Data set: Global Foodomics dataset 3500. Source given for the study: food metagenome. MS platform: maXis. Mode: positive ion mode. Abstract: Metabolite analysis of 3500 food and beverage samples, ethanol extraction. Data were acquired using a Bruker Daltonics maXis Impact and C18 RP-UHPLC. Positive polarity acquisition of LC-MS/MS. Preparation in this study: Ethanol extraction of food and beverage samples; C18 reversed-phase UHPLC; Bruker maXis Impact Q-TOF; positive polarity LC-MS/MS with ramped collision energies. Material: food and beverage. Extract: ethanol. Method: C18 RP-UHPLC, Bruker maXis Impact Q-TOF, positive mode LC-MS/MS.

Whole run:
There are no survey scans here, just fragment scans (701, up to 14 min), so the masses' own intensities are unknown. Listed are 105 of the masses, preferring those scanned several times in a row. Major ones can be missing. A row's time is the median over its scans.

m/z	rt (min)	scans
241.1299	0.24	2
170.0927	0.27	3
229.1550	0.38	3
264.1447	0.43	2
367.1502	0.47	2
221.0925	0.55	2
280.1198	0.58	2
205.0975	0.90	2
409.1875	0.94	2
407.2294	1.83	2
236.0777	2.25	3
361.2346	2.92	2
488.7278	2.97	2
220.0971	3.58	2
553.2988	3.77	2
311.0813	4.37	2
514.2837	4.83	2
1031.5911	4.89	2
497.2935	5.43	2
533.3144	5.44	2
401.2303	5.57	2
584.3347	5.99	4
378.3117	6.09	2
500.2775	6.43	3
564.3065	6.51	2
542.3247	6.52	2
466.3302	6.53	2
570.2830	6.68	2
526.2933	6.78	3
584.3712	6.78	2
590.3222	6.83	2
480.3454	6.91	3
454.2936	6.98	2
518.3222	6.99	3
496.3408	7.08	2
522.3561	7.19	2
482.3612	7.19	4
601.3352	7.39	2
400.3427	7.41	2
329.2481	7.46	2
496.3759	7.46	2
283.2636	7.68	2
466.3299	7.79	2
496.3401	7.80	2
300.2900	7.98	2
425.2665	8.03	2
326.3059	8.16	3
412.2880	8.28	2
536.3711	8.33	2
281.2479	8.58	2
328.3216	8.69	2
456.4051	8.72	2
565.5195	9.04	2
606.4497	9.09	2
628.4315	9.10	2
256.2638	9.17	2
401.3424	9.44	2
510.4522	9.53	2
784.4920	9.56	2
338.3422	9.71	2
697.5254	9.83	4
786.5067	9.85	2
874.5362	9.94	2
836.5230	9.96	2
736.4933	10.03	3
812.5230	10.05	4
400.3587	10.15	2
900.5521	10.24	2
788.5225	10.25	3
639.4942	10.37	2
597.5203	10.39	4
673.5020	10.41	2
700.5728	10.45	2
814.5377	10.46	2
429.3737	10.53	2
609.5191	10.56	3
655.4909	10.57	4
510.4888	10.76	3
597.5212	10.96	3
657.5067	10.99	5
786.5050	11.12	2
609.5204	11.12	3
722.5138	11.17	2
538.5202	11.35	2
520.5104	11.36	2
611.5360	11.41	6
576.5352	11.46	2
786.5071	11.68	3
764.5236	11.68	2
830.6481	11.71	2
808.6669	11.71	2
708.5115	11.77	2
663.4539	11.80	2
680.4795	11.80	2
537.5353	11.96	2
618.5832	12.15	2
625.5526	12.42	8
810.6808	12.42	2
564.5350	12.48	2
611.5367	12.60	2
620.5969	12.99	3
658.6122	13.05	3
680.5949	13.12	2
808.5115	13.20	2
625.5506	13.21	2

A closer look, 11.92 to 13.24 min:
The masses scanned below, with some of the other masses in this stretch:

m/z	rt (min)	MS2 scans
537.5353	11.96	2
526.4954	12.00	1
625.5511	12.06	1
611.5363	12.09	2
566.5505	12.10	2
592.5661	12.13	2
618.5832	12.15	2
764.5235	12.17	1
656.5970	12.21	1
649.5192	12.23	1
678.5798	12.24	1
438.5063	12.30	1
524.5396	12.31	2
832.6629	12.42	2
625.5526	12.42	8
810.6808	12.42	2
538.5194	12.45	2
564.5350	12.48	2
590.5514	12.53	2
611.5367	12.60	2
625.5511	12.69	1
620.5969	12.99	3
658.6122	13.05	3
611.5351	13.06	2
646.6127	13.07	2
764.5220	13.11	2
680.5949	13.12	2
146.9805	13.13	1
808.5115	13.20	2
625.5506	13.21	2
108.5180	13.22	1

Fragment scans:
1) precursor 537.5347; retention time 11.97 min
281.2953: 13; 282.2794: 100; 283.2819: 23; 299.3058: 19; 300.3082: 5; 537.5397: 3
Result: [M+H]+ of C34H68N2O2; a weak lead is N-[2-(hexadecanoylamino)ethyl]hexadecanamide, CCCCCCCCCCCCCCCC(=O)NCCNC(=O)CCCCCCCCCCCCCCC or something close to it. Class: Fatty Acyls.
Annotated peaks:
537.5397: precursor
299.3058: C18H39N2O+
282.2794: C18H36NO+
281.2953: C18H37N2+

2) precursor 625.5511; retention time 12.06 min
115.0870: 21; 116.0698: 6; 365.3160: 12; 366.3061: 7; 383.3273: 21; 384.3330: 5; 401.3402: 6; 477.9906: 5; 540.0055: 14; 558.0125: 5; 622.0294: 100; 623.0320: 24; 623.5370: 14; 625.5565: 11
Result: Composition C37H73N2O5+; not identified further. Some main peaks are unassigned, so the spectrum may be mixed.

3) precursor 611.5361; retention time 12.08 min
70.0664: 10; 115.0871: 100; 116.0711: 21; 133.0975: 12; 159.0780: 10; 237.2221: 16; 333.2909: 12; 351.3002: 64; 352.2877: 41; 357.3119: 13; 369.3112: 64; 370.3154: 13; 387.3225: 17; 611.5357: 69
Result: Likely formula C36H70N2O5 ([M+H]+, ion C36H71N2O5+). Class: Carboxylic acids and derivatives.
Annotated peaks:
611.5357: precursor
387.3225: C21H43N2O4+
369.3112: C21H41N2O3+
357.3119: C20H41N2O3+
333.2909: C21H37N2O+
237.2221: C16H29O+
133.0975: C5H13N2O2+
116.0711: C5H10NO2+
115.0871: C5H11N2O+
Ranked candidates for C36H70N2O5 [M+H]+:
CCCCCCCCCCCCCC(CC(=O)NC(CCCN)C(=O)O)OC(=O)CCCCCCCCCCCC(C)C (in silico), p=0.08
CCCCCCCCCCCCCCC(=O)OC(CCCCCCCCCCCCC)CC(=O)NC(CCCN)C(=O)O (in silico), p=0.03
CC(C)CCCCCCCCCCCC(=O)OC(CCCCCCCCCCC(C)C)CC(=O)NC(CCCN)C(=O)O (in silico), p=0.03
not listed, p=0.86

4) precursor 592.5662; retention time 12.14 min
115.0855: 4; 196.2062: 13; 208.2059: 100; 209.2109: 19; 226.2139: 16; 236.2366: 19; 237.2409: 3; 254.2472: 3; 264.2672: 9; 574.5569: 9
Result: A weak lead: Cer 38:2;O2, C38H73NO3, [M+H]+. A better scan would help confirm this.
Annotated peaks:
574.5569: C38H72NO2+
208.2059: C14H26N+
196.2062: C13H26N+

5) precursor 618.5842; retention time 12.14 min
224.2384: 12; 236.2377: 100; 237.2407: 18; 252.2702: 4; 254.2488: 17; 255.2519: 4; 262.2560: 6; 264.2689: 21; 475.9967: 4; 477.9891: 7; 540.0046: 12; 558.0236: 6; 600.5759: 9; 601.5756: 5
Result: Candidate ion formulas, none certain: C40H76NO3+, score 0.78. The first would be C40H75NO3 as [M+H]+. Under C40H76NO3+: fragments: 264.2689 C18H34N+, 254.2488 C16H32NO+, 236.2377 C16H30N+, 224.2384 C15H30N+.

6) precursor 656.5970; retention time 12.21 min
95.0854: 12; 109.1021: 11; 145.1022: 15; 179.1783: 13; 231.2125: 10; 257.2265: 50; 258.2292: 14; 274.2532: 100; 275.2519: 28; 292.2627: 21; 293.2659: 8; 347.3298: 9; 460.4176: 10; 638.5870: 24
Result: A weak lead: Cer 43:5;O2, C43H77NO3, [M+H]+.
Annotated peaks:
638.5870: C43H76NO2+
460.4176: C30H54NO2+
274.2532: C19H32N+
257.2265: C19H29+
145.1022: C11H13+
109.1021: C8H13+
95.0854: C7H11+

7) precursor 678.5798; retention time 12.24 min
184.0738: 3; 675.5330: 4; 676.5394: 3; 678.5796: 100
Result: Elutes with scan 6, and together they fit one molecule, C43H77NO3, as [M+H]+ there and [M+Na]+ here. Without that clue: Best ion formula, uncertain: C38H81NO6P+. A better scan would help confirm this.

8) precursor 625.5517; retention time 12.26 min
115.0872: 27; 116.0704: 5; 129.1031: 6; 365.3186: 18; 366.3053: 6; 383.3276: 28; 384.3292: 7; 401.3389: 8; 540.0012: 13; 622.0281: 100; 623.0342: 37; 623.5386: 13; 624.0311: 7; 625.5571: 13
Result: Composition C37H73N2O5+; not identified further. Some main peaks are unassigned, so the spectrum may be mixed.

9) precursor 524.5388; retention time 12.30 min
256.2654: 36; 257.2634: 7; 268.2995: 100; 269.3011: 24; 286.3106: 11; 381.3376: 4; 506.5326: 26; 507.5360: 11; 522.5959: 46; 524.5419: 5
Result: Likely formula C34H69NO2 ([M+H]+, ion C34H70NO2+).

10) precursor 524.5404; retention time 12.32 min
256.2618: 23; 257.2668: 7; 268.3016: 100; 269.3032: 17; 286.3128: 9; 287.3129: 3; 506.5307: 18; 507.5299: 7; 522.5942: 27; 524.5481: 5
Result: Likely formula C34H69NO2 ([M+H]+, ion C34H70NO2+).
Annotated peaks:
506.5307: C34H68NO+
268.3016: C18H38N+

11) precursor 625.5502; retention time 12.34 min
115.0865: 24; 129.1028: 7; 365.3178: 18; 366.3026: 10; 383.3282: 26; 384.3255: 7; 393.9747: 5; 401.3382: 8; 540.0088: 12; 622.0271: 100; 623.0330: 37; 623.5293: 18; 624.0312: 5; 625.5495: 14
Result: Composition C37H73N2O5+; not identified further. Some main peaks are unassigned, so the spectrum may be mixed.

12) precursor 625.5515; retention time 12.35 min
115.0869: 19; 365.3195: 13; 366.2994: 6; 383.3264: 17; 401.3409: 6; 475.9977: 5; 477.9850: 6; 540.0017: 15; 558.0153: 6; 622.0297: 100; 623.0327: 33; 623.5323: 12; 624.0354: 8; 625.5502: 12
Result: Composition C37H73N2O5+; not identified further. Some main peaks are unassigned, so the spectrum may be mixed.

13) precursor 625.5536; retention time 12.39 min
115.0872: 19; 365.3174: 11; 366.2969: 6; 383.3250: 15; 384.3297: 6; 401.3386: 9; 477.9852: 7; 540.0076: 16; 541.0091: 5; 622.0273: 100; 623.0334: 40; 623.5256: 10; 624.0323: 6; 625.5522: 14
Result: Composition C37H73N2O5+; not identified further. Some main peaks are unassigned, so the spectrum may be mixed.

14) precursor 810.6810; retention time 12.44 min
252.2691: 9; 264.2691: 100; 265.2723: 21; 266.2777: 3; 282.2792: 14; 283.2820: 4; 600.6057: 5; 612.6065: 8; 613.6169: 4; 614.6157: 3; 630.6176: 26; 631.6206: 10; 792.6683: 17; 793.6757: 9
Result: hexosylceramide; HexCer 18:1;O2/24:1; C48H91NO8; [M+H]+. Double-bond positions are not determined.
Annotated peaks:
282.2792: C18H36NO+
264.2691: C18H34N+
252.2691: C17H34N+

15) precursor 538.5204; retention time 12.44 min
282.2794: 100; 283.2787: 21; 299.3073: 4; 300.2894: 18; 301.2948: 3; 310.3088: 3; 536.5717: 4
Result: Likely formula C34H67NO3 ([M+H]+, ion C34H68NO3+).
Annotated peaks:
282.2794: C18H36NO+
Ranked candidates for C34H67NO3 [M+H]+:
2-(hexadecanoylamino)ethyl hexadecanoate, CCCCCCCCCCCCCCCC(=O)NCCOC(=O)CCCCCCCCCCCCCCC, p=0.25
N-hexadecanoyl-N-(2-hydroxyethyl)hexadecanamide, CCCCCCCCCCCCCCCC(=O)N(CCO)C(=O)CCCCCCCCCCCCCCC, p=0.06
not listed, p=0.69

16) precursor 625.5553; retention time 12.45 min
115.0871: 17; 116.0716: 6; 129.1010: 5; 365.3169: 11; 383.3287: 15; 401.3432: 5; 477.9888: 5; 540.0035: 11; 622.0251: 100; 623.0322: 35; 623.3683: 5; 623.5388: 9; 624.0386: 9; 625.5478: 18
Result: Composition C37H73N2O5+; not identified further. Some main peaks are unassigned, so the spectrum may be mixed.

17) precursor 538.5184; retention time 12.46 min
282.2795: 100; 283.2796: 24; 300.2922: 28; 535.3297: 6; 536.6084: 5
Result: A weak lead: Cer 34:1;O2, C34H67NO3, [M+H]+.
Annotated peaks:
282.2795: C18H36NO+

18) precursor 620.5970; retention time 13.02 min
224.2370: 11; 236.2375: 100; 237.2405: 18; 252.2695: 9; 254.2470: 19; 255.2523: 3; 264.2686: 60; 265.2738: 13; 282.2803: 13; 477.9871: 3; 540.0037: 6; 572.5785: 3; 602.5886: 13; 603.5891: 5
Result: Level 3: Cer 40:2;O2 | C40H77NO3 | [M+H]+.
Annotated peaks:
602.5886: C40H76NO2+
282.2803: C18H36NO+
264.2686: C18H34N+
252.2695: C17H34N+
236.2375: C16H30N+
224.2370: C15H30N+

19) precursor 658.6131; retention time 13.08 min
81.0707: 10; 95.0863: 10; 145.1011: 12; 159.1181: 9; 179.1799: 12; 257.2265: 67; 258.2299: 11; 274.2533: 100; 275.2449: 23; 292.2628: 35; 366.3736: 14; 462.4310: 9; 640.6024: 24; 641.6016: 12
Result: Likely formula C43H79NO3 ([M+H]+, ion C43H80NO3+). Class: Sphingolipids.
Annotated peaks:
462.4310: C30H56NO2+
366.3736: C24H48NO+
274.2533: C19H32N+
257.2265: C19H29+
179.1799: C13H23+
159.1181: C12H15+
145.1011: C11H13+
95.0863: C7H11+
81.0707: C6H9+

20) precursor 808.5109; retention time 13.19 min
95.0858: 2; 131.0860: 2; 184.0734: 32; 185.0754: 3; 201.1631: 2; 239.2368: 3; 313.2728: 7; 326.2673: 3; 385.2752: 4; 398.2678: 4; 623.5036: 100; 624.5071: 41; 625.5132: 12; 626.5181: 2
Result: PS 38:6, C44H74NO10P, [M+H]+; phosphatidylserine by its class-specific fragments. Sum composition; the individual chains are not resolved.
Annotated peaks:
385.2752: C25H37O3+

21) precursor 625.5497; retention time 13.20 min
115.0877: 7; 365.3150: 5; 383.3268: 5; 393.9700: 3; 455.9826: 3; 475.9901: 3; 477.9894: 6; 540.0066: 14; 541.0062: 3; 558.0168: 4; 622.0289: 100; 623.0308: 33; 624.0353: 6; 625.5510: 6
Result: Composition C37H73N2O5+; not identified further. Some main peaks are unassigned, so the spectrum may be mixed.

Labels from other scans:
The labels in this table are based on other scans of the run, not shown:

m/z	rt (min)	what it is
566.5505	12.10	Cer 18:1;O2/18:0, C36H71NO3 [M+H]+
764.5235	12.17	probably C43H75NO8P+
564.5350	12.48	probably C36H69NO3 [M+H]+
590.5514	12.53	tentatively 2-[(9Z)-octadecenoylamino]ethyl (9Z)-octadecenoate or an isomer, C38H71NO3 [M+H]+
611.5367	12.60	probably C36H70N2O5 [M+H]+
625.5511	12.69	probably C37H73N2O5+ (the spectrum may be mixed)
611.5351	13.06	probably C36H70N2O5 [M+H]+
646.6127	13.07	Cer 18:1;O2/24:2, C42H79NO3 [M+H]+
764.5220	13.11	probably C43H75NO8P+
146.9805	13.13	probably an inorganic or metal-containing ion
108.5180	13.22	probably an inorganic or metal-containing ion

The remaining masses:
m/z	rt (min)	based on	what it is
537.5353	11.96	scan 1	tentatively N-[2-(hexadecanoylamino)ethyl]hexadecanamide or an isomer, C34H68N2O2 [M+H]+, usually a lab contaminant
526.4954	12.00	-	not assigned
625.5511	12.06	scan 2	probably C37H73N2O5+ (the spectrum may be mixed)
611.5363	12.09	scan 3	probably C36H70N2O5 [M+H]+
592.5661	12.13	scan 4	tentatively Cer 38:2;O2, C38H73NO3 [M+H]+
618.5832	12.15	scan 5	not assigned
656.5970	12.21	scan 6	tentatively Cer 43:5;O2, C43H77NO3 [M+H]+
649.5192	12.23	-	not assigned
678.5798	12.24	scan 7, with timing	tentatively C38H81NO6P+, though it may just be [M+Na]+ of the molecule that gives 656.5970 (tentatively Cer 43:5;O2)
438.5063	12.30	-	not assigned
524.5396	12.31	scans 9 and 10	probably C34H69NO2 [M+H]+
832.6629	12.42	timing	probably [M+Na]+ of the molecule that gives 810.6808 (HexCer 18:1;O2/24:1)
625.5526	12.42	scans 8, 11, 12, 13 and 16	probably C37H73N2O5+ (the spectrum may be mixed)
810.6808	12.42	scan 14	HexCer 18:1;O2/24:1, C48H91NO8 [M+H]+
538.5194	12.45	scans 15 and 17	tentatively Cer 34:1;O2, C34H67NO3 [M+H]+
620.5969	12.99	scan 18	Cer 40:2;O2, C40H77NO3 [M+H]+
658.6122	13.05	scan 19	probably C43H79NO3 [M+H]+
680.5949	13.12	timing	probably [M+Na]+ of the molecule that gives 658.6122 (C43H79NO3)
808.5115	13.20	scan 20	PS 38:6, C44H74NO10P [M+H]+
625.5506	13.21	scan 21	probably C37H73N2O5+ (the spectrum may be mixed)

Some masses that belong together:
- At 12.42 min, 2 masses probably come from one molecule, HexCer 18:1;O2/24:1 (C48H91NO8): 810.6808 [M+H]+ and 832.6629 [M+Na]+.
- At 13.05 min, 2 masses probably come from one molecule, C43H79NO3: 658.6122 [M+H]+ and 680.5949 [M+Na]+.